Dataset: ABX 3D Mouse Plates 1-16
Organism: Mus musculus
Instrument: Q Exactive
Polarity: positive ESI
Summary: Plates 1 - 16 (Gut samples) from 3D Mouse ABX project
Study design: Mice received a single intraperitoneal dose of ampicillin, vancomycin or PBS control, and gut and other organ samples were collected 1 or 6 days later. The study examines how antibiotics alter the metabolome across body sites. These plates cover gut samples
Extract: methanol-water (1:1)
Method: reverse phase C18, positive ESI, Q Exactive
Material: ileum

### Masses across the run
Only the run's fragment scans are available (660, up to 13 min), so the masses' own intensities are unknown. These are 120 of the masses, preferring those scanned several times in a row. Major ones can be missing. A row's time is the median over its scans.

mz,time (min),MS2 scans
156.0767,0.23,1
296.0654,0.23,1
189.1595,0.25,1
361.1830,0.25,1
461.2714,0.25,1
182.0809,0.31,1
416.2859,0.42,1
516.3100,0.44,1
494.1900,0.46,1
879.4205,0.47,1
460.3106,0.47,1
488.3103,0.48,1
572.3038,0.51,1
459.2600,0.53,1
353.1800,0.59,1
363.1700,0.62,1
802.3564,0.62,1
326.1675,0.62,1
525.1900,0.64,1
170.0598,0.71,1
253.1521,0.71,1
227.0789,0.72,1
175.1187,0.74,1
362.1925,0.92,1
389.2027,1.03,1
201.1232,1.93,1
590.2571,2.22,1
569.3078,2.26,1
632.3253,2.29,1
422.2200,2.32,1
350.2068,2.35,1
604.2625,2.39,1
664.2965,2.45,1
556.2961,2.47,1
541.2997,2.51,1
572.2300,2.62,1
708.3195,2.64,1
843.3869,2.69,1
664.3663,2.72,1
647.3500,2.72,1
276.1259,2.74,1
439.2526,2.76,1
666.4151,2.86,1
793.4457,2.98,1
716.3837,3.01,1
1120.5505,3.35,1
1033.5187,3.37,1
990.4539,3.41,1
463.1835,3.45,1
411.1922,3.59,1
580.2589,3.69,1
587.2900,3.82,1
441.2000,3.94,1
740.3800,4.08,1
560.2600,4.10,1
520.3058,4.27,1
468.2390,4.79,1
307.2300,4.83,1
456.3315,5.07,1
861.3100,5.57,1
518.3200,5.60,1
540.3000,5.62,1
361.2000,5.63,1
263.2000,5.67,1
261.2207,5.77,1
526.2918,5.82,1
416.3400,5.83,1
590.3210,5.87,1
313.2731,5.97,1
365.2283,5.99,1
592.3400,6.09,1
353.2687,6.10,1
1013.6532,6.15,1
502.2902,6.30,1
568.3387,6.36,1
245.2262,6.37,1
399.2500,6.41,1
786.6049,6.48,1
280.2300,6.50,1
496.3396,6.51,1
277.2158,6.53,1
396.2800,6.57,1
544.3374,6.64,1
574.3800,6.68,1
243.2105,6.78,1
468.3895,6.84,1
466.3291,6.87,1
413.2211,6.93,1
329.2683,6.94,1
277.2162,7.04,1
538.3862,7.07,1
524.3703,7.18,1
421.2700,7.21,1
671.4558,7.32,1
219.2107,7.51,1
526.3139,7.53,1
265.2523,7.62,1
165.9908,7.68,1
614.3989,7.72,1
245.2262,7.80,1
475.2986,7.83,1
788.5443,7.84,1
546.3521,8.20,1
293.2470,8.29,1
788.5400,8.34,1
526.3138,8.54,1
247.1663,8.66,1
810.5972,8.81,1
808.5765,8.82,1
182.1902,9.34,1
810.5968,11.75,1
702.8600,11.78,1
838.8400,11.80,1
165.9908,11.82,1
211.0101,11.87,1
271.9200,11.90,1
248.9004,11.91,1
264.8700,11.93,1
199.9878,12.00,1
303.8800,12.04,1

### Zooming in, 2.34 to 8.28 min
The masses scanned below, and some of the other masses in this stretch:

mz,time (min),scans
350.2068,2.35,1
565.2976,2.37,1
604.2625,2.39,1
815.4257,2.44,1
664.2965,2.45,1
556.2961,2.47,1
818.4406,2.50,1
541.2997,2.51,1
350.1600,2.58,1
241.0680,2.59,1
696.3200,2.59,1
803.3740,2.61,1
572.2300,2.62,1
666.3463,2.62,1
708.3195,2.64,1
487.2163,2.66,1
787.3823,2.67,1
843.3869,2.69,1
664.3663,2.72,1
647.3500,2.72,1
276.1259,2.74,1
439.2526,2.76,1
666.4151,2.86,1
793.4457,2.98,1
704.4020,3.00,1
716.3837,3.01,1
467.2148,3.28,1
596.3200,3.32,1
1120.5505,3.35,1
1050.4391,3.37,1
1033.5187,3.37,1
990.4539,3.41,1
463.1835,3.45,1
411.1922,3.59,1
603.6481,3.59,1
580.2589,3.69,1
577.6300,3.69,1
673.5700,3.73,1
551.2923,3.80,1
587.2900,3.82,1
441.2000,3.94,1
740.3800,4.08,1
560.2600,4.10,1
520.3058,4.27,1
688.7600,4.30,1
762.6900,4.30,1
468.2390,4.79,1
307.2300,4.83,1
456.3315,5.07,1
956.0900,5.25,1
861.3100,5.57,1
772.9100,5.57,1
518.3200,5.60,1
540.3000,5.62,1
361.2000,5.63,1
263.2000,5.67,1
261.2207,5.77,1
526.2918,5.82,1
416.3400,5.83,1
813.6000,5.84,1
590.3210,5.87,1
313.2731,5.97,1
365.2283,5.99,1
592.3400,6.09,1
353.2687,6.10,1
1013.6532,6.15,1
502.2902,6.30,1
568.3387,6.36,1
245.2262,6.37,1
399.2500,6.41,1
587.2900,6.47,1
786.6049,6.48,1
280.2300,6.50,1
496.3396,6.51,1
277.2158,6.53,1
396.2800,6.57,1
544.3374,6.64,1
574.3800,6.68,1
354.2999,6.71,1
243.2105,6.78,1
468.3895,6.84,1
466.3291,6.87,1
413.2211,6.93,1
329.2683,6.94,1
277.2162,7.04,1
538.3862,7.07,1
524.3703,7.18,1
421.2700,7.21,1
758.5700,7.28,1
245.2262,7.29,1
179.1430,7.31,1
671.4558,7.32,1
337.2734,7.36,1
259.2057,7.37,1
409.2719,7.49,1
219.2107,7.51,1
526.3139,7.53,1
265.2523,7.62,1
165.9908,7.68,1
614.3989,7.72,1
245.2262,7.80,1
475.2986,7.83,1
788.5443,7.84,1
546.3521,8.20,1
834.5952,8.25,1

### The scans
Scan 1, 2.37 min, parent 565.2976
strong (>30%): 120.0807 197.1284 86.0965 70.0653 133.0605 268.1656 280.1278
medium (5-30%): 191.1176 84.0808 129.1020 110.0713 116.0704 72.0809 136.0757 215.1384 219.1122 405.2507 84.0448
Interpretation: Ion C26H41N6O8+, likely [M+H]+ of C26H40N6O8; structure open.
Possible structures for C26H40N6O8 [M+H]+ (probability):
0.17 CC(C)CC(N)C(=O)NC(C(=O)NC(C)C(=O)NC(Cc1ccccc1)C(=O)NC(CC(N)=O)C(=O)O)C(C)O (in silico)
0.83 none of these
Fragment ions:
405.2507 C21H33N4O4+
280.1278 C11H16N6O3+•
268.1656 C13H22N3O3+
219.1122 C12H15N2O2+
215.1384 C10H19N2O3+
197.1284 C10H17N2O2+
191.1176 C11H15N2O+
136.0757 C8H10NO+
133.0605 C4H9N2O3+
129.1020 C6H13N2O+
120.0807 C8H10N+
116.0704 C5H10NO2+
110.0713 C5H8N3+
86.0965 C5H12N+
84.0808 C5H10N+
84.0448 C4H6NO+
72.0809 C4H10N+
70.0653 C4H8N+

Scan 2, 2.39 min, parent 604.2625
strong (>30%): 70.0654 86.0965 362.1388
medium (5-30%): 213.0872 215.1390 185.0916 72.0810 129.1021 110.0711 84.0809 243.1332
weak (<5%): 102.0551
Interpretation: Ion C25H42N5O10S+, likely [M+H]+ of C25H41N5O10S; structure open.
Fragment ions:
243.1332 C11H19N2O4+
215.1390 C10H19N2O3+
213.0872 C9H13N2O4+
185.0916 C8H13N2O3+
129.1021 C6H13N2O+
110.0711 C5H8N3+
102.0551 C4H8NO2+
86.0965 C5H12N+
84.0809 C5H10N+
72.0810 C4H10N+
70.0654 C4H8N+

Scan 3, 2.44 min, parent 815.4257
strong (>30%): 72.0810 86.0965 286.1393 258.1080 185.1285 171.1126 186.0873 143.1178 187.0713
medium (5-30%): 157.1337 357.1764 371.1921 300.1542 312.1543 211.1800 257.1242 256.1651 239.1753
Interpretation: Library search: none. No confident formula. Fragments with one fitting formula: 171.1126 C8H15N2O2+, 157.1337 C8H17N2O+, 143.1178 C7H15N2O+, 86.0965 C5H12N+, 72.0810 C4H10N+.

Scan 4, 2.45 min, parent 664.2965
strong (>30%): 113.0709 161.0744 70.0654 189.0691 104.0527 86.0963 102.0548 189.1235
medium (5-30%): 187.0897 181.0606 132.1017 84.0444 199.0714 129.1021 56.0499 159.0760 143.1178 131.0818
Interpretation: Ion C26H46N7O11S+, likely [M+H]+ of C26H45N7O11S; structure open.
Fragment ions:
199.0714 C8H11N2O4+
189.1235 C8H17N2O3+
187.0897 C8H15N2OS+
181.0606 C8H9N2O3+
161.0744 C6H13N2OS+
159.0760 C6H11N2O3+
143.1178 C7H15N2O+
132.1017 C6H14NO2+
131.0818 C5H11N2O2+
129.1021 C6H13N2O+
113.0709 C5H9N2O+
104.0527 C4H10NS+
102.0548 C4H8NO2+
86.0963 C5H12N+
84.0444 C4H6NO+
70.0654 C4H8N+
56.0499 C3H6N+

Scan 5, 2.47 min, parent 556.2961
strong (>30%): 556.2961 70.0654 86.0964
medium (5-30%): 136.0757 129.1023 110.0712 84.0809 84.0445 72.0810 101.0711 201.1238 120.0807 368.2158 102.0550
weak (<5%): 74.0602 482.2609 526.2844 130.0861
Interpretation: Best ion formula, uncertain: C25H42N5O9+. This ion alone may not settle the call.
Fragment ions:
556.2961 C25H42N5O9+ precursor
482.2609 C22H36N5O7+ (loss of C3H6O2)
201.1238 C9H17N2O3+
136.0757 C8H10NO+
130.0861 C6H12NO2+
129.1023 C6H13N2O+
120.0807 C8H10N+
110.0712 C5H8N3+
102.0550 C4H8NO2+
101.0711 C4H9N2O+
86.0964 C5H12N+
84.0809 C5H10N+
84.0445 C4H6NO+
74.0602 C3H8NO+
72.0810 C4H10N+
70.0654 C4H8N+

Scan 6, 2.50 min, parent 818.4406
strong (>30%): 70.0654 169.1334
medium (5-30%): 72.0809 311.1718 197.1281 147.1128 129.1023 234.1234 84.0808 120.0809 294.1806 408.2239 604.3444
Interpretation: [M+H]+ of C38H59N9O11; a weak lead is CC(C)C(N)C(=O)NC(CC(=O)O)C(=O)N1CCCC1C(=O)NC(C(=O)NC(CC(N)=O)C(=O)NC(Cc1ccccc1)C(=O)NC(CCCCN)C(=O)O)C(C)C or something close to it.
Fragment ions:
294.1806 C15H24N3O3+
234.1234 C12H16N3O2+
197.1281 C10H17N2O2+
169.1334 C9H17N2O+
147.1128 C6H15N2O2+
129.1023 C6H13N2O+
120.0809 C8H10N+
84.0808 C5H10N+
72.0809 C4H10N+
70.0654 C4H8N+

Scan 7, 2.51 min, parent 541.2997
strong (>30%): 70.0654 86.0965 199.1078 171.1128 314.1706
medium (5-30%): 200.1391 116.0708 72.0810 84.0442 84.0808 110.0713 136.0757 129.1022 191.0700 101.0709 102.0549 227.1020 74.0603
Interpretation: Ion C24H41N6O8+, likely [M+H]+ of C24H40N6O8; structure open.
Fragment ions:
314.1706 C14H24N3O5+
227.1020 C10H15N2O4+
200.1391 C9H18N3O2+
199.1078 C9H15N2O3+
191.0700 C11H11O3+
171.1128 C8H15N2O2+
136.0757 C8H10NO+
129.1022 C6H13N2O+
116.0708 C5H10NO2+
110.0713 C5H8N3+
102.0549 C4H8NO2+
101.0709 C4H9N2O+
86.0965 C5H12N+
84.0808 C5H10N+
84.0442 C4H6NO+
74.0603 C3H8NO+
72.0810 C4H10N+
70.0654 C4H8N+

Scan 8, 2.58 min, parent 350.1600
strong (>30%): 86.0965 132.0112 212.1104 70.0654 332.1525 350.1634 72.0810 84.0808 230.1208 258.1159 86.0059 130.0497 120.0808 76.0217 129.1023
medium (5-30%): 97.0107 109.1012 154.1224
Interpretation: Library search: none. No confident formula. Fragments with one fitting formula: 154.1224 C9H16NO+, 130.0497 C5H8NO3+, 129.1023 C6H13N2O+, 120.0808 C8H10N+, 109.1012 C8H13+, 86.0965 C5H12N+, 84.0808 C5H10N+, 72.0810 C4H10N+, 70.0654 C4H8N+.

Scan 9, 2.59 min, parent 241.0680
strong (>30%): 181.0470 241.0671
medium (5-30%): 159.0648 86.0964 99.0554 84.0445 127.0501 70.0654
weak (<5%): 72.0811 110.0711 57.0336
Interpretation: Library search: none. Candidate ion formulas, none certain: C7H9N6O4+ 0.17. Mass differences fit C2H4O2 to 181.0470. Fragments with one fitting formula: 99.0554 C4H7N2O+, 84.0445 C4H6NO+, 70.0654 C4H8N+.

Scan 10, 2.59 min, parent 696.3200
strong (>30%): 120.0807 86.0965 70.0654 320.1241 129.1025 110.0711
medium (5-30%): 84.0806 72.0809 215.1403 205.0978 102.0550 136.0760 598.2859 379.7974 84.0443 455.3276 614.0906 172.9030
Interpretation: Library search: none. No confident formula. Fragments with one fitting formula: 136.0760 C8H10NO+, 129.1025 C6H13N2O+, 120.0807 C8H10N+, 110.0711 C5H8N3+, 102.0550 C4H8NO2+, 86.0965 C5H12N+, 84.0806 C5H10N+, 84.0443 C4H6NO+, 72.0809 C4H10N+, 70.0654 C4H8N+.

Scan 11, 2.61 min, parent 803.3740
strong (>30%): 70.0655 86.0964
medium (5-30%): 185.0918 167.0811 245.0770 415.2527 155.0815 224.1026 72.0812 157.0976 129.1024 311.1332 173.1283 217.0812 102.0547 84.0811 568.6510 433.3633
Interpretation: Ion C33H55N8O15+, likely [M+H]+ of C33H54N8O15; structure open. Class: Polypeptides.
Fragment ions:
311.1332 C12H23O9+
245.0770 C9H13N2O6+
224.1026 C10H14N3O3+
217.0812 C8H13N2O5+
185.0918 C8H13N2O3+
173.1283 C8H17N2O2+
167.0811 C8H11N2O2+
157.0976 C7H13N2O2+
155.0815 C7H11N2O2+
129.1024 C6H13N2O+
102.0547 C4H8NO2+
86.0964 C5H12N+
84.0811 C5H10N+
72.0812 C4H10N+
70.0655 C4H8N+

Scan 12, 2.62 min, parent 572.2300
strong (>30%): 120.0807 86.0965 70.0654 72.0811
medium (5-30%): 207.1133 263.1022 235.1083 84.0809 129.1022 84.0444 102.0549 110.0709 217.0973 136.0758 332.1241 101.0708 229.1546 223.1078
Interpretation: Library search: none. Candidate ion formulas, none certain: C21H38N3O15+ 0.32. Fragments with one fitting formula: 136.0758 C8H10NO+, 129.1022 C6H13N2O+, 120.0807 C8H10N+, 110.0709 C5H8N3+, 102.0549 C4H8NO2+, 101.0708 C4H9N2O+, 86.0965 C5H12N+, 84.0809 C5H10N+, 84.0444 C4H6NO+, 72.0811 C4H10N+, 70.0654 C4H8N+.

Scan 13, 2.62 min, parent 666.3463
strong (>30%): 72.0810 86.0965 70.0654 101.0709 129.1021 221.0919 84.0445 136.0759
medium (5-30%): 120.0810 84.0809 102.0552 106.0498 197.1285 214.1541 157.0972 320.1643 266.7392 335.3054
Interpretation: Best ion formula, uncertain: C30H48N7O10+. This ion alone may not settle the call.
Fragment ions:
335.3054 C21H39N2O+
320.1643 C21H22NO2+
221.0919 C11H13N2O3+
197.1285 C10H17N2O2+
157.0972 C7H13N2O2+
136.0759 C8H10NO+
129.1021 C6H13N2O+
120.0810 C8H10N+
106.0498 C3H8NO3+
102.0552 C4H8NO2+
101.0709 C4H9N2O+
86.0965 C5H12N+
84.0809 C5H10N+
84.0445 C4H6NO+
72.0810 C4H10N+
70.0654 C4H8N+

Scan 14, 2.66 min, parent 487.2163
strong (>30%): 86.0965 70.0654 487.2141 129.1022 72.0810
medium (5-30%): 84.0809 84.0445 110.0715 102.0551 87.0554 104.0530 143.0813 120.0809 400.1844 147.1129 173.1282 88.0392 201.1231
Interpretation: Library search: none. No confident formula. Fragments with one fitting formula: 147.1129 C6H15N2O2+, 143.0813 C6H11N2O2+, 129.1022 C6H13N2O+, 120.0809 C8H10N+, 110.0715 C5H8N3+, 102.0551 C4H8NO2+, 88.0392 C3H6NO2+, 87.0554 C3H7N2O+, 86.0965 C5H12N+, 84.0809 C5H10N+, 84.0445 C4H6NO+, 72.0810 C4H10N+, 70.0654 C4H8N+.

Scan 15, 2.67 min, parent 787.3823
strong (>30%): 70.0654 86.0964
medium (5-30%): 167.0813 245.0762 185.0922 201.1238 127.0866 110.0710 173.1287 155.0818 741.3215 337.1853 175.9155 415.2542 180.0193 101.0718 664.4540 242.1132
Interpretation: Ion C33H55N8O14+, likely [M+H]+ of C33H54N8O14; structure open.
Fragment ions:
337.1853 C15H29O8+
245.0762 C9H13N2O6+
242.1132 C10H16N3O4+
201.1238 C9H17N2O3+
185.0922 C8H13N2O3+
173.1287 C8H17N2O2+
167.0813 C8H11N2O2+
155.0818 C7H11N2O2+
127.0866 C6H11N2O+
110.0710 C5H8N3+
101.0718 C4H9N2O+
86.0964 C5H12N+
70.0654 C4H8N+

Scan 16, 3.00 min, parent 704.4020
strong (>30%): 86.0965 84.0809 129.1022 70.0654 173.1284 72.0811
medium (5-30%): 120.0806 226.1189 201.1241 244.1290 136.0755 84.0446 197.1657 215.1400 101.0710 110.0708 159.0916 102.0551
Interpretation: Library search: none. No confident formula. Fragments with one fitting formula: 173.1284 C8H17N2O2+, 159.0916 C10H11N2+, 136.0755 C8H10NO+, 129.1022 C6H13N2O+, 120.0806 C8H10N+, 110.0708 C5H8N3+, 102.0551 C4H8NO2+, 101.0710 C4H9N2O+, 86.0965 C5H12N+, 84.0809 C5H10N+, 84.0446 C4H6NO+, 72.0811 C4H10N+, 70.0654 C4H8N+.

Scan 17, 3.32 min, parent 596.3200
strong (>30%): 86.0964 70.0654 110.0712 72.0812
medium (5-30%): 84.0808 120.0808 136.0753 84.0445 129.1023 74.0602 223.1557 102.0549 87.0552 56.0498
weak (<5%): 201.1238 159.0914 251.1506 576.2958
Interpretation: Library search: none. No confident formula. Fragments with one fitting formula: 129.1023 C6H13N2O+, 120.0808 C8H10N+, 110.0712 C5H8N3+, 102.0549 C4H8NO2+, 87.0552 C3H7N2O+, 86.0964 C5H12N+, 84.0808 C5H10N+, 84.0445 C4H6NO+, 74.0602 C3H8NO+, 72.0812 C4H10N+, 70.0654 C4H8N+, 56.0498 C3H6N+.

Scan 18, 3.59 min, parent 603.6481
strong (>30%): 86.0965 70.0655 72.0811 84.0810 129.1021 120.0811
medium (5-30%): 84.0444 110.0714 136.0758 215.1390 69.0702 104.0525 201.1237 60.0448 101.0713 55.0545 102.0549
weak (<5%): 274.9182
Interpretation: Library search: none. No confident formula. Fragments with one fitting formula: 136.0758 C8H10NO+, 129.1021 C6H13N2O+, 120.0811 C8H10N+, 110.0714 C5H8N3+, 102.0549 C4H8NO2+, 101.0713 C4H9N2O+, 86.0965 C5H12N+, 84.0810 C5H10N+, 84.0444 C4H6NO+, 72.0811 C4H10N+, 70.0655 C4H8N+, 69.0702 C5H9+, 60.0448 C2H6NO+, 55.0545 C4H7+.

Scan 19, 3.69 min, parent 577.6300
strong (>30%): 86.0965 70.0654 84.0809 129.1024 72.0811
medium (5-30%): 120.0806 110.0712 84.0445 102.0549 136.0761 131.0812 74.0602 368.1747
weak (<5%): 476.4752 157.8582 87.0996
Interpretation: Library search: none. No confident formula. Fragments with one fitting formula: 136.0761 C8H10NO+, 131.0812 C5H11N2O2+, 129.1024 C6H13N2O+, 120.0806 C8H10N+, 110.0712 C5H8N3+, 102.0549 C4H8NO2+, 86.0965 C5H12N+, 84.0809 C5H10N+, 84.0445 C4H6NO+, 74.0602 C3H8NO+, 72.0811 C4H10N+, 70.0654 C4H8N+.

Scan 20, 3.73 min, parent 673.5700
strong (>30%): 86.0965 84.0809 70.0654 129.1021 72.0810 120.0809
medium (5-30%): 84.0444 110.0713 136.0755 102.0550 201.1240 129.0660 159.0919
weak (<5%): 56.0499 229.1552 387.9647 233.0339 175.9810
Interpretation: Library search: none. Candidate ion formulas, none certain: C38H77N2O7+ 0.15. Fragments with one fitting formula: 159.0919 C10H11N2+, 136.0755 C8H10NO+, 129.1021 C6H13N2O+, 129.0660 C5H9N2O2+, 120.0809 C8H10N+, 110.0713 C5H8N3+, 102.0550 C4H8NO2+, 86.0965 C5H12N+, 84.0809 C5H10N+, 84.0444 C4H6NO+, 72.0810 C4H10N+, 70.0654 C4H8N+.

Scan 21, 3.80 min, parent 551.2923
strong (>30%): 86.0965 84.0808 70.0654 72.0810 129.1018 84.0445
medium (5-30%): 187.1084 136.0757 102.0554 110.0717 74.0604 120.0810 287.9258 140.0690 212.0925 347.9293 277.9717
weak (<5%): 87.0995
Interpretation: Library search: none. Candidate ion formulas, none certain: C23H43N4O11+ 0.11. Fragments with one fitting formula: 136.0757 C8H10NO+, 120.0810 C8H10N+, 102.0554 C4H8NO2+, 86.0965 C5H12N+, 84.0808 C5H10N+, 84.0445 C4H6NO+, 74.0604 C3H8NO+, 72.0810 C4H10N+, 70.0654 C4H8N+.

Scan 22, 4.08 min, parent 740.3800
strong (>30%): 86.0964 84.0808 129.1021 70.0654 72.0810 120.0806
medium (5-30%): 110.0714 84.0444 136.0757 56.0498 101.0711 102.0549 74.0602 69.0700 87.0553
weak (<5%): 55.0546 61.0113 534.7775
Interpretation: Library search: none. Candidate ion formulas, none certain: C32H58N3O16+ 0.09. Fragments with one fitting formula: 136.0757 C8H10NO+, 129.1021 C6H13N2O+, 120.0806 C8H10N+, 110.0714 C5H8N3+, 102.0549 C4H8NO2+, 101.0711 C4H9N2O+, 87.0553 C3H7N2O+, 86.0964 C5H12N+, 84.0808 C5H10N+, 84.0444 C4H6NO+, 74.0602 C3H8NO+, 72.0810 C4H10N+, 70.0654 C4H8N+, 69.0700 C5H9+, 56.0498 C3H6N+.

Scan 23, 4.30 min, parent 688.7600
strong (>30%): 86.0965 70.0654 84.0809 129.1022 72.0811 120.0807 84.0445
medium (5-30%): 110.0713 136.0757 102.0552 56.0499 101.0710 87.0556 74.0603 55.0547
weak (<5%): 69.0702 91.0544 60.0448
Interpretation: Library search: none. No confident formula. Fragments with one fitting formula: 136.0757 C8H10NO+, 129.1022 C6H13N2O+, 120.0807 C8H10N+, 110.0713 C5H8N3+, 102.0552 C4H8NO2+, 101.0710 C4H9N2O+, 87.0556 C3H7N2O+, 86.0965 C5H12N+, 84.0809 C5H10N+, 84.0445 C4H6NO+, 74.0603 C3H8NO+, 72.0811 C4H10N+, 70.0654 C4H8N+, 56.0499 C3H6N+, 55.0547 C4H7+.

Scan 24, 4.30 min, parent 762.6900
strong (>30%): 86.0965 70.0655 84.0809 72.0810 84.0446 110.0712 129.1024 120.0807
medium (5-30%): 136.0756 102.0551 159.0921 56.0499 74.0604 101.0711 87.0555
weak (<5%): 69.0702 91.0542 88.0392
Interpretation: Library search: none. No confident formula. Fragments with one fitting formula: 159.0921 C10H11N2+, 136.0756 C8H10NO+, 129.1024 C6H13N2O+, 120.0807 C8H10N+, 110.0712 C5H8N3+, 102.0551 C4H8NO2+, 101.0711 C4H9N2O+, 87.0555 C3H7N2O+, 86.0965 C5H12N+, 84.0809 C5H10N+, 84.0446 C4H6NO+, 74.0604 C3H8NO+, 72.0810 C4H10N+, 70.0655 C4H8N+, 56.0499 C3H6N+.

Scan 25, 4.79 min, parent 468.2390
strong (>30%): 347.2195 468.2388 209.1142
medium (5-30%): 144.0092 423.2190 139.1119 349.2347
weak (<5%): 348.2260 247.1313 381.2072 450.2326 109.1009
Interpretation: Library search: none. Candidate ion formulas, none certain: C22H39NNaO6S+ 0.31. Fragments with one fitting formula: 139.1119 C9H15O+.

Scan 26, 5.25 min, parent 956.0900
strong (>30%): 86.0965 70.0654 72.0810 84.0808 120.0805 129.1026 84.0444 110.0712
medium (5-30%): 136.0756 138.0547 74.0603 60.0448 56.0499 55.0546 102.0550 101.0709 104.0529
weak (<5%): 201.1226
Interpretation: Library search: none. No confident formula. Fragments with one fitting formula: 138.0547 C7H8NO2+, 136.0756 C8H10NO+, 129.1026 C6H13N2O+, 120.0805 C8H10N+, 110.0712 C5H8N3+, 102.0550 C4H8NO2+, 101.0709 C4H9N2O+, 86.0965 C5H12N+, 84.0808 C5H10N+, 84.0444 C4H6NO+, 74.0603 C3H8NO+, 72.0810 C4H10N+, 70.0654 C4H8N+, 60.0448 C2H6NO+, 56.0499 C3H6N+, 55.0546 C4H7+.

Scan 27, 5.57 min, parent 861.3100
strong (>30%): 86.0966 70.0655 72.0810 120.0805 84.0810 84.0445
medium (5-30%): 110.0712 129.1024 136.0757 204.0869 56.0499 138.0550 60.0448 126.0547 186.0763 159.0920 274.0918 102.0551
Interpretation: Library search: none. No confident formula. Fragments with one fitting formula: 159.0920 C10H11N2+, 138.0550 C7H8NO2+, 136.0757 C8H10NO+, 129.1024 C6H13N2O+, 126.0547 C6H8NO2+, 120.0805 C8H10N+, 110.0712 C5H8N3+, 102.0551 C4H8NO2+, 86.0966 C5H12N+, 84.0810 C5H10N+, 84.0445 C4H6NO+, 72.0810 C4H10N+, 70.0655 C4H8N+, 60.0448 C2H6NO+, 56.0499 C3H6N+.

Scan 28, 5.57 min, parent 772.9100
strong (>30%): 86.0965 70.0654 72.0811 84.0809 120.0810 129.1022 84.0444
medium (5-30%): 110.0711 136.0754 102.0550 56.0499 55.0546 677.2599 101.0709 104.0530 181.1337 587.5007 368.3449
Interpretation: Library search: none. No confident formula. Fragments with one fitting formula: 136.0754 C8H10NO+, 129.1022 C6H13N2O+, 120.0810 C8H10N+, 110.0711 C5H8N3+, 102.0550 C4H8NO2+, 101.0709 C4H9N2O+, 86.0965 C5H12N+, 84.0809 C5H10N+, 84.0444 C4H6NO+, 72.0811 C4H10N+, 70.0654 C4H8N+, 56.0499 C3H6N+, 55.0546 C4H7+.

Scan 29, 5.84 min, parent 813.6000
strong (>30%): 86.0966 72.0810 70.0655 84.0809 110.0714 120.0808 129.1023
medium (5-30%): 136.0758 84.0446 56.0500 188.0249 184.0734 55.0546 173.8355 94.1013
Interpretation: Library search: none. No confident formula. Fragments with one fitting formula: 136.0758 C8H10NO+, 129.1023 C6H13N2O+, 120.0808 C8H10N+, 110.0714 C5H8N3+, 86.0966 C5H12N+, 84.0809 C5H10N+, 84.0446 C4H6NO+, 72.0810 C4H10N+, 70.0655 C4H8N+, 56.0500 C3H6N+, 55.0546 C4H7+.

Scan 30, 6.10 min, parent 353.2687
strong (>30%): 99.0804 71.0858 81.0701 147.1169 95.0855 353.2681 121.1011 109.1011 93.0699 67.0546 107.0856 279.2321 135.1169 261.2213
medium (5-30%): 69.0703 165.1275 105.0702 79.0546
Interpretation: Composition C21H37O4+; not identified further.
Fragment ions:
353.2681 C21H37O4+ precursor
279.2321 C18H31O2+ (loss of C3H6O2)
261.2213 C18H29O+ (loss of C3H8O3)
165.1275 C11H17O+
147.1169 C11H15+
135.1169 C10H15+
121.1011 C9H13+
109.1011 C8H13+
107.0856 C8H11+
105.0702 C8H9+
99.0804 C6H11O+
95.0855 C7H11+
93.0699 C7H9+
81.0701 C6H9+
79.0546 C6H7+
71.0858 C5H11+
69.0703 C5H9+
67.0546 C5H7+

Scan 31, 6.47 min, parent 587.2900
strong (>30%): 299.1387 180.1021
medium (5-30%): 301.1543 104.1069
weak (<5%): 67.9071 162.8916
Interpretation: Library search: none. Candidate ion formulas, none certain: C38H39N2O4+ 0.18. Fragments with one fitting formula: 104.1069 C5H14NO+.

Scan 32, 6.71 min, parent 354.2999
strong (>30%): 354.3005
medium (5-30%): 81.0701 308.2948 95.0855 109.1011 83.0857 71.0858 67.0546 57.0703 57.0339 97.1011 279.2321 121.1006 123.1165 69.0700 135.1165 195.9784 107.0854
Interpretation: Composition C21H40NO3+; not identified further.
Fragment ions:
354.3005 C21H40NO3+ precursor
308.2948 C20H38NO+ (loss of CH2O2)
279.2321 C18H31O2+ (loss of C3H9NO)
135.1165 C10H15+
123.1165 C9H15+
121.1006 C9H13+
109.1011 C8H13+
107.0854 C8H11+
97.1011 C7H13+
95.0855 C7H11+
83.0857 C6H11+
81.0701 C6H9+
71.0858 C5H11+
69.0700 C5H9+
67.0546 C5H7+
57.0703 C4H9+
57.0339 C3H5O+

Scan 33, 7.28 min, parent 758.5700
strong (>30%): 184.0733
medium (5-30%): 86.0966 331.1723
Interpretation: PC 34:2, C42H80NO8P, [M+H]+; phosphatidylcholine by its class-specific fragments.
Fragment ions:
184.0733 C5H15NO4P+
86.0966 C5H12N+

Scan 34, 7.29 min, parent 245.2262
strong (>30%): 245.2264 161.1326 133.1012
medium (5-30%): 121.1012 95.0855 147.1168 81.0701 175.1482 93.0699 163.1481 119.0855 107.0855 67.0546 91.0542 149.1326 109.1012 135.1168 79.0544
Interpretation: Composition C18H29+; not identified further. Possibly formed in the source.
Fragment ions:
245.2264 C18H29+ precursor
175.1482 C13H19+ (loss of C5H10)
163.1481 C12H19+ (loss of C6H10)
161.1326 C12H17+ (loss of C6H12)
149.1326 C11H17+ (loss of C7H12)
147.1168 C11H15+ (loss of C7H14)
135.1168 C10H15+
133.1012 C10H13+
121.1012 C9H13+
119.0855 C9H11+
109.1012 C8H13+
107.0855 C8H11+
95.0855 C7H11+
93.0699 C7H9+
91.0542 C7H7+
81.0701 C6H9+
79.0544 C6H7+
67.0546 C5H7+

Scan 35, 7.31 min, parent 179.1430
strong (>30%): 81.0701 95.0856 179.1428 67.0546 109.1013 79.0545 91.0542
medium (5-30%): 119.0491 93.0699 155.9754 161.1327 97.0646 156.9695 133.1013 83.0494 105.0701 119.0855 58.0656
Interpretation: Composition C12H19O+; not identified further.
Fragment ions:
179.1428 C12H19O+ precursor
161.1327 C12H17+ (loss of H2O)
133.1013 C10H13+ (loss of C2H6O)
119.0855 C9H11+ (loss of C3H8O)
109.1013 C8H13+ (loss of C4H6O)
105.0701 C8H9+ (loss of C4H10O)
97.0646 C6H9O+ (loss of C6H10)
95.0856 C7H11+ (loss of C5H8O)
93.0699 C7H9+ (loss of C5H10O)
91.0542 C7H7+ (loss of C5H12O)
83.0494 C5H7O+ (loss of C7H12)
81.0701 C6H9+ (loss of C6H10O)
79.0545 C6H7+
67.0546 C5H7+

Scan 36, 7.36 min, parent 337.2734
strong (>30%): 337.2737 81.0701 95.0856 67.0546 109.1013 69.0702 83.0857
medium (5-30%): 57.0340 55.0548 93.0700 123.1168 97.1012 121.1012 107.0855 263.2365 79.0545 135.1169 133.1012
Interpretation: Composition C21H37O3+; not identified further.
Fragment ions:
337.2737 C21H37O3+ precursor
263.2365 C18H31O+ (loss of C3H6O2)
135.1169 C10H15+
133.1012 C10H13+
123.1168 C9H15+
121.1012 C9H13+
109.1013 C8H13+
107.0855 C8H11+
97.1012 C7H13+
95.0856 C7H11+
93.0700 C7H9+
83.0857 C6H11+
81.0701 C6H9+
79.0545 C6H7+
69.0702 C5H9+
67.0546 C5H7+
57.0340 C3H5O+
55.0548 C4H7+

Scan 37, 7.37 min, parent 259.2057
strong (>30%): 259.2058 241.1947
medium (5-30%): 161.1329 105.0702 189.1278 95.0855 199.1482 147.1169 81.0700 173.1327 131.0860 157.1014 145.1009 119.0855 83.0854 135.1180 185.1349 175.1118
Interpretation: Composition C18H27O+; not identified further.
Fragment ions:
259.2058 C18H27O+ precursor
241.1947 C18H25+ (loss of H2O)
199.1482 C15H19+ (loss of C3H8O)
189.1278 C13H17O+ (loss of C5H10)
175.1118 C12H15O+ (loss of C6H12)
173.1327 C13H17+ (loss of C5H10O)
161.1329 C12H17+ (loss of C6H10O)
157.1014 C12H13+
147.1169 C11H15+
145.1009 C11H13+
131.0860 C10H11+
119.0855 C9H11+
105.0702 C8H9+
95.0855 C7H11+
83.0854 C6H11+
81.0700 C6H9+

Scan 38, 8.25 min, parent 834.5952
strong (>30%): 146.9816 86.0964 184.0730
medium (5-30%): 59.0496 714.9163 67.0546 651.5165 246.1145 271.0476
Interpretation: Best ion formula, uncertain: C46H86NNaO8P+. Class: Glycerophospholipids.
Fragment ions:
146.9816 C2H5NaO4P+
86.0964 C5H12N+
67.0546 C5H7+
59.0496 C3H7O+

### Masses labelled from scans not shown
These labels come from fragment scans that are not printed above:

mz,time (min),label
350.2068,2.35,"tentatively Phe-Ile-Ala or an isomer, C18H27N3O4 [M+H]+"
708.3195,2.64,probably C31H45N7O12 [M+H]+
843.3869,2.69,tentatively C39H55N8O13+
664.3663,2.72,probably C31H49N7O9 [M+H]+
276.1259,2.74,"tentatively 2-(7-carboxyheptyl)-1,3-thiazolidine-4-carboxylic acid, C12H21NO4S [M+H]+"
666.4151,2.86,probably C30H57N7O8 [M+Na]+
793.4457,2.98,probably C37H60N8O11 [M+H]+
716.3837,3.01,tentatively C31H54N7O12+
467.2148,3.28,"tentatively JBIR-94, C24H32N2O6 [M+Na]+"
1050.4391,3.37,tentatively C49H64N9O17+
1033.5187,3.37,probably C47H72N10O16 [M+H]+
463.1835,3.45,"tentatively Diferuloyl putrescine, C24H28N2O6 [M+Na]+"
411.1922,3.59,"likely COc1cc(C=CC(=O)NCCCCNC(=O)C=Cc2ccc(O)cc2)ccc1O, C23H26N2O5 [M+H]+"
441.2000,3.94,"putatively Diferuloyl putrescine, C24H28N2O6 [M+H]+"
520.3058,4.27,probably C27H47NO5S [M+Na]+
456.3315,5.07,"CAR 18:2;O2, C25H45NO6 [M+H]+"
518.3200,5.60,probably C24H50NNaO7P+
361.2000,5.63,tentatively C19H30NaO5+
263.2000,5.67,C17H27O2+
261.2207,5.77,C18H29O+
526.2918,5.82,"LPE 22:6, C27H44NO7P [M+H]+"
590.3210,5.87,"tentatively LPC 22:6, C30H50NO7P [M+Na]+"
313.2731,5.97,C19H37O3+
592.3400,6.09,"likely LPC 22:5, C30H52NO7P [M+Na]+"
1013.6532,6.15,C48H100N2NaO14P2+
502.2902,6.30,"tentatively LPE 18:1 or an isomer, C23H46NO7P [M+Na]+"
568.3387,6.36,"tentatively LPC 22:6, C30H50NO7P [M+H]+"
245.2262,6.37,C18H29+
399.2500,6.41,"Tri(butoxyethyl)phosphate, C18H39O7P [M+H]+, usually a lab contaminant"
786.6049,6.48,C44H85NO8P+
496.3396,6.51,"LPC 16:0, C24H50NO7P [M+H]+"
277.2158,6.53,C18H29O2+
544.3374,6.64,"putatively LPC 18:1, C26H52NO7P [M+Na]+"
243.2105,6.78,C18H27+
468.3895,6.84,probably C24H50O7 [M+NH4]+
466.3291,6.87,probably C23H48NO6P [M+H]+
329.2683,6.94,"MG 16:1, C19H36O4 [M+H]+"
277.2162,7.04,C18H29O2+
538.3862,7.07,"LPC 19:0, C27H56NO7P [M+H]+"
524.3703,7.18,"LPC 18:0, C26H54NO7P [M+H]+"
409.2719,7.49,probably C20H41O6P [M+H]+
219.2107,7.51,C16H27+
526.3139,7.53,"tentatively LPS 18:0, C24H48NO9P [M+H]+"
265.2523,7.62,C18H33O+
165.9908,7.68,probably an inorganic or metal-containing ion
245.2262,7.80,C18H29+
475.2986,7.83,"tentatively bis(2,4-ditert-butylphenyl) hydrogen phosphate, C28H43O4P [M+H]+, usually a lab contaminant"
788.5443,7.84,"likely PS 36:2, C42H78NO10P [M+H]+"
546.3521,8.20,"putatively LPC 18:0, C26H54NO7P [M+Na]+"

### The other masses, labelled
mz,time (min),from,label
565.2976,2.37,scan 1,probably C26H40N6O8 [M+H]+
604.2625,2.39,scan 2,probably C25H41N5O10S [M+H]+
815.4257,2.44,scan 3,unknown
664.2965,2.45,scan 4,probably C26H45N7O11S [M+H]+
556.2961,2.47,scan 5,tentatively C25H42N5O9+
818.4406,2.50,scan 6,"tentatively CC(C)C(N)C(=O)NC(CC(=O)O)C(=O)N1CCCC1C(=O)NC(C(=O)NC(CC(N)=O)C(=O)NC(Cc1ccccc1)C(=O)NC(CCCCN)C(=O)O)C(C)C or an isomer, C38H59N9O11 [M+H]+"
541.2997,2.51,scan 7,probably C24H40N6O8 [M+H]+
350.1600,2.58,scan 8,unknown
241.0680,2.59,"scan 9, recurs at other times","unknown (perhaps background, or a peak's tail)"
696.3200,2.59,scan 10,unknown
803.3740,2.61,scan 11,probably C33H54N8O15 [M+H]+
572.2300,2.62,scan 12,unknown
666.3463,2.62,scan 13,tentatively C30H48N7O10+
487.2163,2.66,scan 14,unknown
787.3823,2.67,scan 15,probably C33H54N8O14 [M+H]+
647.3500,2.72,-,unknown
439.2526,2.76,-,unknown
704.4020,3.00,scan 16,unknown
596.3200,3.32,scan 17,unknown
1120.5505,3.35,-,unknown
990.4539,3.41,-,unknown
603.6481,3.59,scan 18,unknown
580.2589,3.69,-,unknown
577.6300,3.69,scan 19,unknown
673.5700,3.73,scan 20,unknown
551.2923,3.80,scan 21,unknown
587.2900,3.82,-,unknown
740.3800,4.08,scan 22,unknown
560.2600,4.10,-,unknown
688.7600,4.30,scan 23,unknown
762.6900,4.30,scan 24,unknown
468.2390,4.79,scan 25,unknown
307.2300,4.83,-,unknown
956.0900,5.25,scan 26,unknown
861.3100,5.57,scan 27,unknown
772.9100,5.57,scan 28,unknown
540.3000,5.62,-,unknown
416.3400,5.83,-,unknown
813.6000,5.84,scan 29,unknown
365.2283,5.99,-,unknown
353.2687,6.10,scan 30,C21H37O4+
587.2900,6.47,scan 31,unknown
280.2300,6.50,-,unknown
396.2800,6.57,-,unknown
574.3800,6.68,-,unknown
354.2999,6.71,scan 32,C21H40NO3+
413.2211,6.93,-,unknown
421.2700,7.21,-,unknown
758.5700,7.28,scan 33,"PC 34:2, C42H80NO8P [M+H]+"
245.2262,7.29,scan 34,C18H29+
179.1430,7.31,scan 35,C12H19O+
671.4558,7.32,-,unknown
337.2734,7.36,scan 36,C21H37O3+
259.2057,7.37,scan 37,C18H27O+
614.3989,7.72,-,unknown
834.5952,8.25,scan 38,tentatively C46H86NNaO8P+